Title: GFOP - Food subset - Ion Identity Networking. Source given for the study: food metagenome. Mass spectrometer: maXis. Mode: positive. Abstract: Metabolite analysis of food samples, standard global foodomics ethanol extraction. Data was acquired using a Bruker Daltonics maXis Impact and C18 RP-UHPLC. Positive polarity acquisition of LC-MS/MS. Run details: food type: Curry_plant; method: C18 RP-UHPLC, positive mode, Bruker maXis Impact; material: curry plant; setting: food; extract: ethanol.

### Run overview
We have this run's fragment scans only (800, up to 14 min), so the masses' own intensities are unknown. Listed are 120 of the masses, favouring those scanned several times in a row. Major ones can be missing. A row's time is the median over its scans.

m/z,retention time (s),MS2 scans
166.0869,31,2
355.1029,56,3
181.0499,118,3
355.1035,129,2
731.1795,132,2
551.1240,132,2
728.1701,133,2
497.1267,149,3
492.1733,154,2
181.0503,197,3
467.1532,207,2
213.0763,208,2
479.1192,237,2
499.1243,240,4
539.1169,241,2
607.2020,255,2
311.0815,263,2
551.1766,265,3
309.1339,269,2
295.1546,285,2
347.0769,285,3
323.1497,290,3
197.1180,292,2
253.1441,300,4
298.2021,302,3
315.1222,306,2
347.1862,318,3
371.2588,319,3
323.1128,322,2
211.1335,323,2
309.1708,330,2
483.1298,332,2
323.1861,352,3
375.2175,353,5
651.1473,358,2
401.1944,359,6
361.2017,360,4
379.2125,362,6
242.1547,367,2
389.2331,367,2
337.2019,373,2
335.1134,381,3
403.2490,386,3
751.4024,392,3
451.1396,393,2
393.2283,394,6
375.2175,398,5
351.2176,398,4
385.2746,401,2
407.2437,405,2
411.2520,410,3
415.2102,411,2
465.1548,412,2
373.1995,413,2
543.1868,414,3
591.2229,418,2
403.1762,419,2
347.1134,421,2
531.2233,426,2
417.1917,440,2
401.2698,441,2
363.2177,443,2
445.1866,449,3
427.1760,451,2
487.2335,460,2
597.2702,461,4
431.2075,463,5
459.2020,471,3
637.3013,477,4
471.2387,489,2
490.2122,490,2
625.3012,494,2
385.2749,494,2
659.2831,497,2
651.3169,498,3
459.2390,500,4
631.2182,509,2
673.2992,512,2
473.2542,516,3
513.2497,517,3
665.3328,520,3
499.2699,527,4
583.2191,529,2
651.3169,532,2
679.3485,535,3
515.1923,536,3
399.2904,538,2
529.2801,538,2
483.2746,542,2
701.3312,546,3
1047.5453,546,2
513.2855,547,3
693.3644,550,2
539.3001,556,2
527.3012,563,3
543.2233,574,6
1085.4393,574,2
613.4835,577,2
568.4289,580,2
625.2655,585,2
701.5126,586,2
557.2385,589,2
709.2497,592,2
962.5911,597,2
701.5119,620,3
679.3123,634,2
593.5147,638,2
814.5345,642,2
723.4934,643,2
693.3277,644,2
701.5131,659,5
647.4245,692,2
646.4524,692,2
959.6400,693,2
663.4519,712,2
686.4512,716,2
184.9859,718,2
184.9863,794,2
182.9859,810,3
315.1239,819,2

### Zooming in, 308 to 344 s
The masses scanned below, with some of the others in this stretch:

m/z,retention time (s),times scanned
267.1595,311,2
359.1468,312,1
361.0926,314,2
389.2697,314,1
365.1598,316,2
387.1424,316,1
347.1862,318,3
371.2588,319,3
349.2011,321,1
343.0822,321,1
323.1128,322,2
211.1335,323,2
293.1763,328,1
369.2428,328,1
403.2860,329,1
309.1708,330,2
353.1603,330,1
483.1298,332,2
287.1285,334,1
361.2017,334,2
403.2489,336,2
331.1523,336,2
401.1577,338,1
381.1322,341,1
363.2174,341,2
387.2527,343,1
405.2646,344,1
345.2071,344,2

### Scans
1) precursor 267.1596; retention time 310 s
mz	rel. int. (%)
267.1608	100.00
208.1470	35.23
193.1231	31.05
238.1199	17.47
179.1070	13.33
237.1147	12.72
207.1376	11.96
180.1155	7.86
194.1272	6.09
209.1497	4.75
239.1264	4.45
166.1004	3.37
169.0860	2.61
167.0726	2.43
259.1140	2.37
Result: C15H23O4+; most likely C15H22O4 as [M+H]+. No structure assigned.
Peaks: 267.1608: C15H23O4+ (precursor); 238.1199: C13H18O4+•; 208.1470: C13H20O2+•; 207.1376: C13H19O2+ loss of C2H4O2; 193.1231: C12H17O2+ loss of C3H6O2; 180.1155: C11H16O2+•; 179.1070: C11H15O2+ loss of C4H8O2; 169.0860: C9H13O3+ loss of C6H10O

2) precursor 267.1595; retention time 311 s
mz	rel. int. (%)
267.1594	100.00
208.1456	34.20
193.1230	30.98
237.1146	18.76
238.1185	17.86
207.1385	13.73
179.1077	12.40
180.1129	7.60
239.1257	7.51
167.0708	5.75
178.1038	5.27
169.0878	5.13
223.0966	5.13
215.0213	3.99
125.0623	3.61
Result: C15H23O4+; most likely C15H22O4 as [M+H]+. No structure assigned.
Peaks: 267.1594: C15H23O4+ (precursor); 223.0966: C12H15O4+ loss of C3H8; 208.1456: C13H20O2+•; 207.1385: C13H19O2+ loss of C2H4O2; 193.1230: C12H17O2+ loss of C3H6O2; 179.1077: C11H15O2+ loss of C4H8O2

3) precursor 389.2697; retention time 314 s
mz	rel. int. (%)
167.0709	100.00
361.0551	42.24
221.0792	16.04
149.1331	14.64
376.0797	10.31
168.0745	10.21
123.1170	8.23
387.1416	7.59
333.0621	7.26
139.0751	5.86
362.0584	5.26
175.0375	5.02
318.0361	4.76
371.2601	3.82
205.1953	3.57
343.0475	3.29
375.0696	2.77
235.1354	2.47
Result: Composition C24H37O4+; not identified further.
Peaks: 149.1331: C11H17+; 139.0751: C8H11O2+; 123.1170: C9H15+

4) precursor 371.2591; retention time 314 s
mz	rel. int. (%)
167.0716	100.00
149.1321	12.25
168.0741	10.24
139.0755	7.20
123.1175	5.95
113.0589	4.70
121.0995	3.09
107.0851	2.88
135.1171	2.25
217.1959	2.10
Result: Composition C24H35O3+; not identified further.
Peaks: 149.1321: C11H17+; 139.0755: C8H11O2+; 123.1175: C9H15+

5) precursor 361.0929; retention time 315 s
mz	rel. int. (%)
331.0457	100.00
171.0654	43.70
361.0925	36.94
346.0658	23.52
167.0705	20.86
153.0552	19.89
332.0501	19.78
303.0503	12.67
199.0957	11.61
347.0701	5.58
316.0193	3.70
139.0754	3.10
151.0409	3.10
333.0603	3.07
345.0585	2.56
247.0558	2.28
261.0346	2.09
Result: C18H17O8+; most likely C18H16O8 as [M+H]+. No structure assigned. Class: Flavonoids.
Peaks: 361.0925: C18H17O8+ (precursor); 331.0457: C16H11O8+ loss of C2H6; 303.0503: C15H11O7+ loss of C3H6O; 171.0654: C8H11O4+; 153.0552: C8H9O3+
Structure candidates for C18H16O8 [M+H]+, most likely first: 0.20 Sideritoflavone, COc1c(OC)c(O)c2c(=O)cc(-c3ccc(O)c(O)c3)oc2c1OC; 0.07 Thymonin, COc1cc(-c2cc(=O)c3c(O)c(O)c(OC)c(OC)c3o2)ccc1O; 0.06 COc1c(O)cc(-c2cc(=O)c3c(OC)cc(O)c(OC)c3o2)cc1O; 0.04 Gossypetin 3,8,3'-trimethyl ether, COc1cc(-c2oc3c(OC)c(O)cc(O)c3c(=O)c2OC)ccc1O; 0.04 Acerosin, COc1ccc(-c2cc(=O)c3c(O)c(OC)c(O)c(OC)c3o2)cc1O; 0.59 something else

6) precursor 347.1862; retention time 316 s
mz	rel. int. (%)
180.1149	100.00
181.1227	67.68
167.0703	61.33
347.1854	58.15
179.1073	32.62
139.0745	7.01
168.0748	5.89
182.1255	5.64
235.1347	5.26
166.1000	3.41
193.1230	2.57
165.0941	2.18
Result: C20H27O5+; most likely C20H26O5 as [M+H]+. No structure assigned.
Peaks: 347.1854: C20H27O5+ (precursor); 235.1347: C14H19O3+; 181.1227: C11H17O2+; 180.1149: C11H16O2+•; 179.1073: C11H15O2+

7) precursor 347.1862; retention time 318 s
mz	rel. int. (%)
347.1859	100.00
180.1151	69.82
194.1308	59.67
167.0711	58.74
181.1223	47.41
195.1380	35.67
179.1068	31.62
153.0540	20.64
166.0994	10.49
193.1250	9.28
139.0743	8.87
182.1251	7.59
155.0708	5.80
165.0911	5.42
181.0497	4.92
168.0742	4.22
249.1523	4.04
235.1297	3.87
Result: C20H27O5+; most likely C20H26O5 as [M+H]+. No structure assigned.
Peaks: 347.1859: C20H27O5+ (precursor); 195.1380: C12H19O2+; 194.1308: C12H18O2+•; 181.1223: C11H17O2+; 181.0497: C9H9O4+; 180.1151: C11H16O2+•; 179.1068: C11H15O2+; 166.0994: C10H14O2+•; 165.0911: C10H13O2+; 153.0540: C8H9O3+

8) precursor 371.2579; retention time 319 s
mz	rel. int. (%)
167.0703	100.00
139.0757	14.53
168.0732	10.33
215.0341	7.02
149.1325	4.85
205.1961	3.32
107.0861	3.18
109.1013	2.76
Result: Composition C24H35O3+; not identified further. This scan alone may not settle the call.
Peaks: 149.1325: C11H17+; 139.0757: C8H11O2+

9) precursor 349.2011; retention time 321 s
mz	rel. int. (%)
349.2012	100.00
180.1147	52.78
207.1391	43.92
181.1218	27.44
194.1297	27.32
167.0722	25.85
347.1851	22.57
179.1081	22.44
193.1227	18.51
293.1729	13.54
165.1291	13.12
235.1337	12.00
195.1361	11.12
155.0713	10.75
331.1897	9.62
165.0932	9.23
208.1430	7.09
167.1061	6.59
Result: Composition C20H29O5+; not identified further.
Peaks: 349.2012: C20H29O5+ (precursor); 331.1897: C20H27O4+ loss of H2O; 235.1337: C14H19O3+; 207.1391: C13H19O2+; 194.1297: C12H18O2+•; 193.1227: C12H17O2+; 181.1218: C11H17O2+; 180.1147: C11H16O2+•; 179.1081: C11H15O2+; 167.1061: C10H15O2+

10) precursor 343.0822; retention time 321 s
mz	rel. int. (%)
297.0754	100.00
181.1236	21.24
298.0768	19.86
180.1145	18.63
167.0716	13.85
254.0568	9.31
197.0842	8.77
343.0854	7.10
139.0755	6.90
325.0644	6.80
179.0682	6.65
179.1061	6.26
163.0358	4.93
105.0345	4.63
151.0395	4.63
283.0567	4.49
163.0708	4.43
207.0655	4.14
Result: Tentative composition C18H15O7+.
Peaks: 343.0854: C18H15O7+ (precursor); 297.0754: C17H13O5+ loss of CH2O2; 207.0655: C11H11O4+; 151.0395: C8H7O3+; 105.0345: C7H5O+

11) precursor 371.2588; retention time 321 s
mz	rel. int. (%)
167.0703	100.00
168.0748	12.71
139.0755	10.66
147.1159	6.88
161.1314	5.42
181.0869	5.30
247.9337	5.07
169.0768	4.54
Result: Composition C24H35O3+; not identified further. This scan alone may not settle the call.
Peaks: 181.0869: C10H13O3+; 139.0755: C8H11O2+

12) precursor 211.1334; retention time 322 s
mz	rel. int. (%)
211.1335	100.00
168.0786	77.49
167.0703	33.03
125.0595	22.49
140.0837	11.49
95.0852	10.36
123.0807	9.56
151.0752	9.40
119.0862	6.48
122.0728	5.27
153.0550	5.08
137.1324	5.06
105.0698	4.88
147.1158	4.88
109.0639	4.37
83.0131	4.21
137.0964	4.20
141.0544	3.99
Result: C12H19O3+; most likely C12H18O3 as [M+H]+. No structure assigned.
Peaks: 211.1335: C12H19O3+ (precursor); 168.0786: C9H12O3+•; 153.0550: C8H9O3+ loss of C4H10; 151.0752: C9H11O2+ loss of C3H8O; 141.0544: C7H9O3+ loss of C5H10; 137.1324: C10H17+ loss of C2H2O3; 137.0964: C9H13O+ loss of C3H6O2; 125.0595: C7H9O2+ loss of C5H10O; 123.0807: C8H11O+ loss of C4H8O2; 119.0862: C9H11+ loss of C3H8O3; 105.0698: C8H9+; 95.0852: C7H11+; 83.0131: C4H3O2+
Structure candidates for C12H18O3 [M+H]+, most likely first: 0.05 CCCC(C)c1oc(=O)c(C)c(O)c1C (in silico); 0.05 Elijopyrone A, Cc1cc(CC(C)C)c(=O)oc1C(C)O; 0.90 something else

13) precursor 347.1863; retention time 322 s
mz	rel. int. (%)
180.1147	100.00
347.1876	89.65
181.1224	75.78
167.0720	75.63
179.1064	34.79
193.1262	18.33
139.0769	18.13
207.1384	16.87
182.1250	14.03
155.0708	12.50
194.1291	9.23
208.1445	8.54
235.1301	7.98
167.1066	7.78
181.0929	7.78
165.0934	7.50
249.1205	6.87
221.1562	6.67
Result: Tentative composition C20H27O5+. This scan alone may not settle the call.
Peaks: 347.1876: C20H27O5+ (precursor); 207.1384: C13H19O2+; 181.1224: C11H17O2+; 180.1147: C11H16O2+•; 179.1064: C11H15O2+; 167.1066: C10H15O2+

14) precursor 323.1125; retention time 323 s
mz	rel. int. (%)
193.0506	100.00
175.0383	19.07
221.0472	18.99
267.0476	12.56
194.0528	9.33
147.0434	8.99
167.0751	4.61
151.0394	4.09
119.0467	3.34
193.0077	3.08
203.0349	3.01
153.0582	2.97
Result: C16H19O7+; most likely C16H18O7 as [M+H]+. No structure assigned.
Peaks: 193.0506: C10H9O4+; 175.0383: C10H7O3+; 151.0394: C8H7O3+; 147.0434: C9H7O2+

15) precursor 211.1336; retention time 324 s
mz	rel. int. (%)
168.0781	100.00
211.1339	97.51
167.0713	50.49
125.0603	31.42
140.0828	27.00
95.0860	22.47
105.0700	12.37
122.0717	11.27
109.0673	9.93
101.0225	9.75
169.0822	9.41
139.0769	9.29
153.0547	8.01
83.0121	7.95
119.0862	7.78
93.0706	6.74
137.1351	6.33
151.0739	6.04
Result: C12H19O3+; most likely C12H18O3 as [M+H]+. No structure assigned.
Peaks: 211.1339: C12H19O3+ (precursor); 168.0781: C9H12O3+•; 153.0547: C8H9O3+ loss of C4H10; 125.0603: C7H9O2+ loss of C5H10O; 119.0862: C9H11+ loss of C3H8O3; 105.0700: C8H9+; 101.0225: C4H5O3+; 95.0860: C7H11+; 93.0706: C7H9+; 83.0121: C4H3O2+
Structure candidates for C12H18O3 [M+H]+, most likely first: 0.05 CCCC(C)c1oc(=O)c(C)c(O)c1C (in silico); 0.05 Elijopyrone A, Cc1cc(CC(C)C)c(=O)oc1C(C)O; 0.90 something else

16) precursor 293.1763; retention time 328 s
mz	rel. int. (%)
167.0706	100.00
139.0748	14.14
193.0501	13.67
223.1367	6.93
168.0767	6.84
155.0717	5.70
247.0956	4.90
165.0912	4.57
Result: Tentative composition C17H25O4+.
Peaks: 193.0501: C10H9O4+; 165.0912: C10H13O2+; 139.0748: C8H11O2+

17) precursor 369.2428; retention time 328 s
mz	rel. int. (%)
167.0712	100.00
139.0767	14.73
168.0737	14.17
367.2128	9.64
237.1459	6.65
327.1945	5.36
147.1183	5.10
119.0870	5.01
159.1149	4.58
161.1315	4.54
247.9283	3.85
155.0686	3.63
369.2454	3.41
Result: Tentative composition C24H33O3+. This spectrum alone may not be enough to confirm it.
Peaks: 369.2454: C24H33O3+ (precursor); 327.1945: C21H27O3+ loss of C3H6

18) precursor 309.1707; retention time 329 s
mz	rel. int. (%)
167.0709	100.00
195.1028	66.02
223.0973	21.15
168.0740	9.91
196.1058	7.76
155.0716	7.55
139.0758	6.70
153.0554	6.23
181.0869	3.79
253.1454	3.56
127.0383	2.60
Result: C17H25O5+; most likely C17H24O5 as [M+H]+. No structure assigned.
Peaks: 223.0973: C12H15O4+ loss of C5H10O; 195.1028: C11H15O3+; 153.0554: C8H9O3+; 139.0758: C8H11O2+

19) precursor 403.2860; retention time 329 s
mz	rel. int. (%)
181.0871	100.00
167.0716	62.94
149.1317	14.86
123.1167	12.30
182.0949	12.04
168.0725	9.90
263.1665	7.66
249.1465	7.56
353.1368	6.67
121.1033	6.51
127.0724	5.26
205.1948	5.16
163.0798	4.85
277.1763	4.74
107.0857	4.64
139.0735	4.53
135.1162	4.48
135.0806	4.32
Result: Tentative composition C25H39O4+.
Peaks: 205.1948: C15H25+; 182.0949: C10H14O3+•; 181.0871: C10H13O3+; 135.1162: C10H15+; 135.0806: C9H11O+; 123.1167: C9H15+; 107.0857: C8H11+
Structure candidates, most likely first: 0.11 COC1=C(OC)C(O)C(CC=C(C)CCC=C(C)CC=CC(C)(C)OC)C(C)C1=O as [M+H-H2O]+; 0.06 CC=CC(=CC)CC(C)=CCCC(C)=CCC1C(C)C(=O)C(OC)=C(OC)C1O as [M+H]+; 0.83 something else

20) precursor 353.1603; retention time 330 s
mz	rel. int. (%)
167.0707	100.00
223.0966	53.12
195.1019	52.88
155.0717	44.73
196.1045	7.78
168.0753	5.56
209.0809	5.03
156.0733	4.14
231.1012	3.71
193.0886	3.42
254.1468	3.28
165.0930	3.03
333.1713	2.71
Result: Tentative composition C18H25O7+.
Peaks: 223.0966: C12H15O4+; 209.0809: C11H13O4+; 195.1019: C11H15O3+

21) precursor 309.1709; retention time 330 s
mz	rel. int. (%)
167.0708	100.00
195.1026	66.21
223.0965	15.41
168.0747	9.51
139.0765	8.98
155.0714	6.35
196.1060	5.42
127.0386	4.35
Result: C17H25O5+; most likely C17H24O5 as [M+H]+. No structure assigned.
Peaks: 223.0965: C12H15O4+ loss of C5H10O; 195.1026: C11H15O3+; 139.0765: C8H11O2+; 127.0386: C6H7O3+

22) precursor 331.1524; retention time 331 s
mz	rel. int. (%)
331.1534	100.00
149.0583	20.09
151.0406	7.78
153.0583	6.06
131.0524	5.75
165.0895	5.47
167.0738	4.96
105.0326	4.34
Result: Tentative composition C17H24NaO5+. Another ion of the same compound would help confirm this.

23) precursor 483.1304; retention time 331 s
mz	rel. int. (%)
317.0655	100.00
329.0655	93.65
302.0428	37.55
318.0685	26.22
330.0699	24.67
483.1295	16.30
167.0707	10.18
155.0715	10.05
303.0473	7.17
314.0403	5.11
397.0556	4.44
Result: C25H23O10+; most likely C25H22O10 as [M+H]+. No structure assigned.
Peaks: 483.1295: C25H23O10+ (precursor); 397.0556: C20H13O9+ loss of C5H10O; 329.0655: C17H13O7+; 317.0655: C16H13O7+; 302.0428: C15H10O7+•

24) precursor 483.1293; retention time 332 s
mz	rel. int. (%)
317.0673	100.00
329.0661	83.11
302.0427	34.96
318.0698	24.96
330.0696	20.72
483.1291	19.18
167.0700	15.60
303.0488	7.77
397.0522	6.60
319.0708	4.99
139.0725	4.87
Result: C25H23O10+; most likely C25H22O10 as [M+H]+. No structure assigned.
Peaks: 483.1291: C25H23O10+ (precursor); 329.0661: C17H13O7+; 317.0673: C16H13O7+; 302.0427: C15H10O7+•

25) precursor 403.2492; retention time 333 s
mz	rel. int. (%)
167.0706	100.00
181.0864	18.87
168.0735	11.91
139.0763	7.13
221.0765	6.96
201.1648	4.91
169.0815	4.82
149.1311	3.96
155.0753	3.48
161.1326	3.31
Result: C24H35O5+; most likely C24H34O5 as [M+H]+. No structure assigned.
Peaks: 201.1648: C15H21+; 181.0864: C10H13O3+; 139.0763: C8H11O2+

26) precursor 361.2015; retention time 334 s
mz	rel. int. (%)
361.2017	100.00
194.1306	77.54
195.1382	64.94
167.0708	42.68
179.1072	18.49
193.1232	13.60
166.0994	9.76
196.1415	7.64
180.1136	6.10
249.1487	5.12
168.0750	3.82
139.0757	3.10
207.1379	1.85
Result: Composition C21H29O5+; not identified further.
Peaks: 361.2017: C21H29O5+ (precursor); 249.1487: C15H21O3+; 195.1382: C12H19O2+; 194.1306: C12H18O2+•; 193.1232: C12H17O2+; 179.1072: C11H15O2+; 166.0994: C10H14O2+•

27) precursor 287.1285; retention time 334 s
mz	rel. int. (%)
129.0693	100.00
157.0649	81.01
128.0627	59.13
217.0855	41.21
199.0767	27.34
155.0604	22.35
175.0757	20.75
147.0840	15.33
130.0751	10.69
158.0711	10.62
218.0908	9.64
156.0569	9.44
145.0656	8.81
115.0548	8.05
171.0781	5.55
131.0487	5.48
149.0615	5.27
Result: Composition C17H19O4+; not identified further.
Peaks: 217.0855: C13H13O3+ loss of C4H6O; 199.0767: C13H11O2+ loss of C4H8O2; 175.0757: C11H11O2+; 157.0649: C11H9O+; 145.0656: C10H9O+; 131.0487: C9H7O+; 129.0693: C10H9+; 128.0627: C10H8+•; 115.0548: C9H7+
Structure candidates for C17H18O4 [M+H]+, most likely first: 0.12 C=C(COC(=O)C(C)C)c1cc2cc(C(C)=O)ccc2o1 (in silico); 0.88 something else

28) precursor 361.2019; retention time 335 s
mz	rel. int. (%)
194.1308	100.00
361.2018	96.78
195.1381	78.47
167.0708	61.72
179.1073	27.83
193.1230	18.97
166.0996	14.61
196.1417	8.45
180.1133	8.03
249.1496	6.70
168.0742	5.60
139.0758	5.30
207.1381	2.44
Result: Composition C21H29O5+; not identified further.
Peaks: 361.2018: C21H29O5+ (precursor); 249.1496: C15H21O3+; 195.1381: C12H19O2+; 194.1308: C12H18O2+•; 193.1230: C12H17O2+; 179.1073: C11H15O2+; 166.0996: C10H14O2+•; 139.0758: C8H11O2+

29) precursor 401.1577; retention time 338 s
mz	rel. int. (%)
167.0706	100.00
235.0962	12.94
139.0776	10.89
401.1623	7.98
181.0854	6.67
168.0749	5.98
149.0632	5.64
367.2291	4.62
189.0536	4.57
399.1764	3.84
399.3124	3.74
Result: Tentative composition C20H26NaO7+.
Peaks: 401.1623: C20H26NaO7+ (precursor); 235.0962: C13H15O4+; 189.0536: C9H10NaO3+; 181.0854: C10H13O3+

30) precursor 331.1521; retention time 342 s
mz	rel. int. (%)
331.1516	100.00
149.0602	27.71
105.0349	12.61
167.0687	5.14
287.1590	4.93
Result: Tentative composition C17H24NaO5+.
Peaks: 331.1516: C17H24NaO5+ (precursor); 149.0602: C9H9O2+

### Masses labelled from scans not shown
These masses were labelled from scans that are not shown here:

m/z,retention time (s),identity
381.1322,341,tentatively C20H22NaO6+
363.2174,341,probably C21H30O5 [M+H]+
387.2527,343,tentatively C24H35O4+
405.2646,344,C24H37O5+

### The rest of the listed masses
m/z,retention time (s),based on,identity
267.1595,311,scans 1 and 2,probably C15H22O4 [M+H]+
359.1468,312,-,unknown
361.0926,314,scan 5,probably C18H16O8 [M+H]+
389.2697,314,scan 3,C24H37O4+
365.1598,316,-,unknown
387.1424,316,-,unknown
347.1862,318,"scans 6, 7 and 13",probably C20H26O5 [M+H]+
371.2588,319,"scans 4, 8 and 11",C24H35O3+
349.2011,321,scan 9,C20H29O5+
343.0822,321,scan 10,tentatively C18H15O7+
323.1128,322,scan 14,probably C16H18O7 [M+H]+
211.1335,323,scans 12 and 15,probably C12H18O3 [M+H]+
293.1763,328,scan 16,tentatively C17H25O4+
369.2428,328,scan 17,tentatively C24H33O3+
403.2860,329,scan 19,tentatively C25H39O4+
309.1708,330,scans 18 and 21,probably C17H24O5 [M+H]+
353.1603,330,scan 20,tentatively C18H25O7+
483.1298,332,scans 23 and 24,probably C25H22O10 [M+H]+
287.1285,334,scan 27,C17H19O4+
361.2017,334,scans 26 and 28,C21H29O5+
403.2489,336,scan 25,probably C24H34O5 [M+H]+
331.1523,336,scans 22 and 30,tentatively C17H24NaO5+
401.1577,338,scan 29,tentatively C20H26NaO7+
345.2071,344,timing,probably [M+H-H2O]+ of the molecule that gives 363.2174 (C21H30O5)

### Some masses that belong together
- At 341 s, 2 masses probably come from one molecule, C21H30O5: 363.2174 [M+H]+ and 345.2071 [M+H-H2O]+.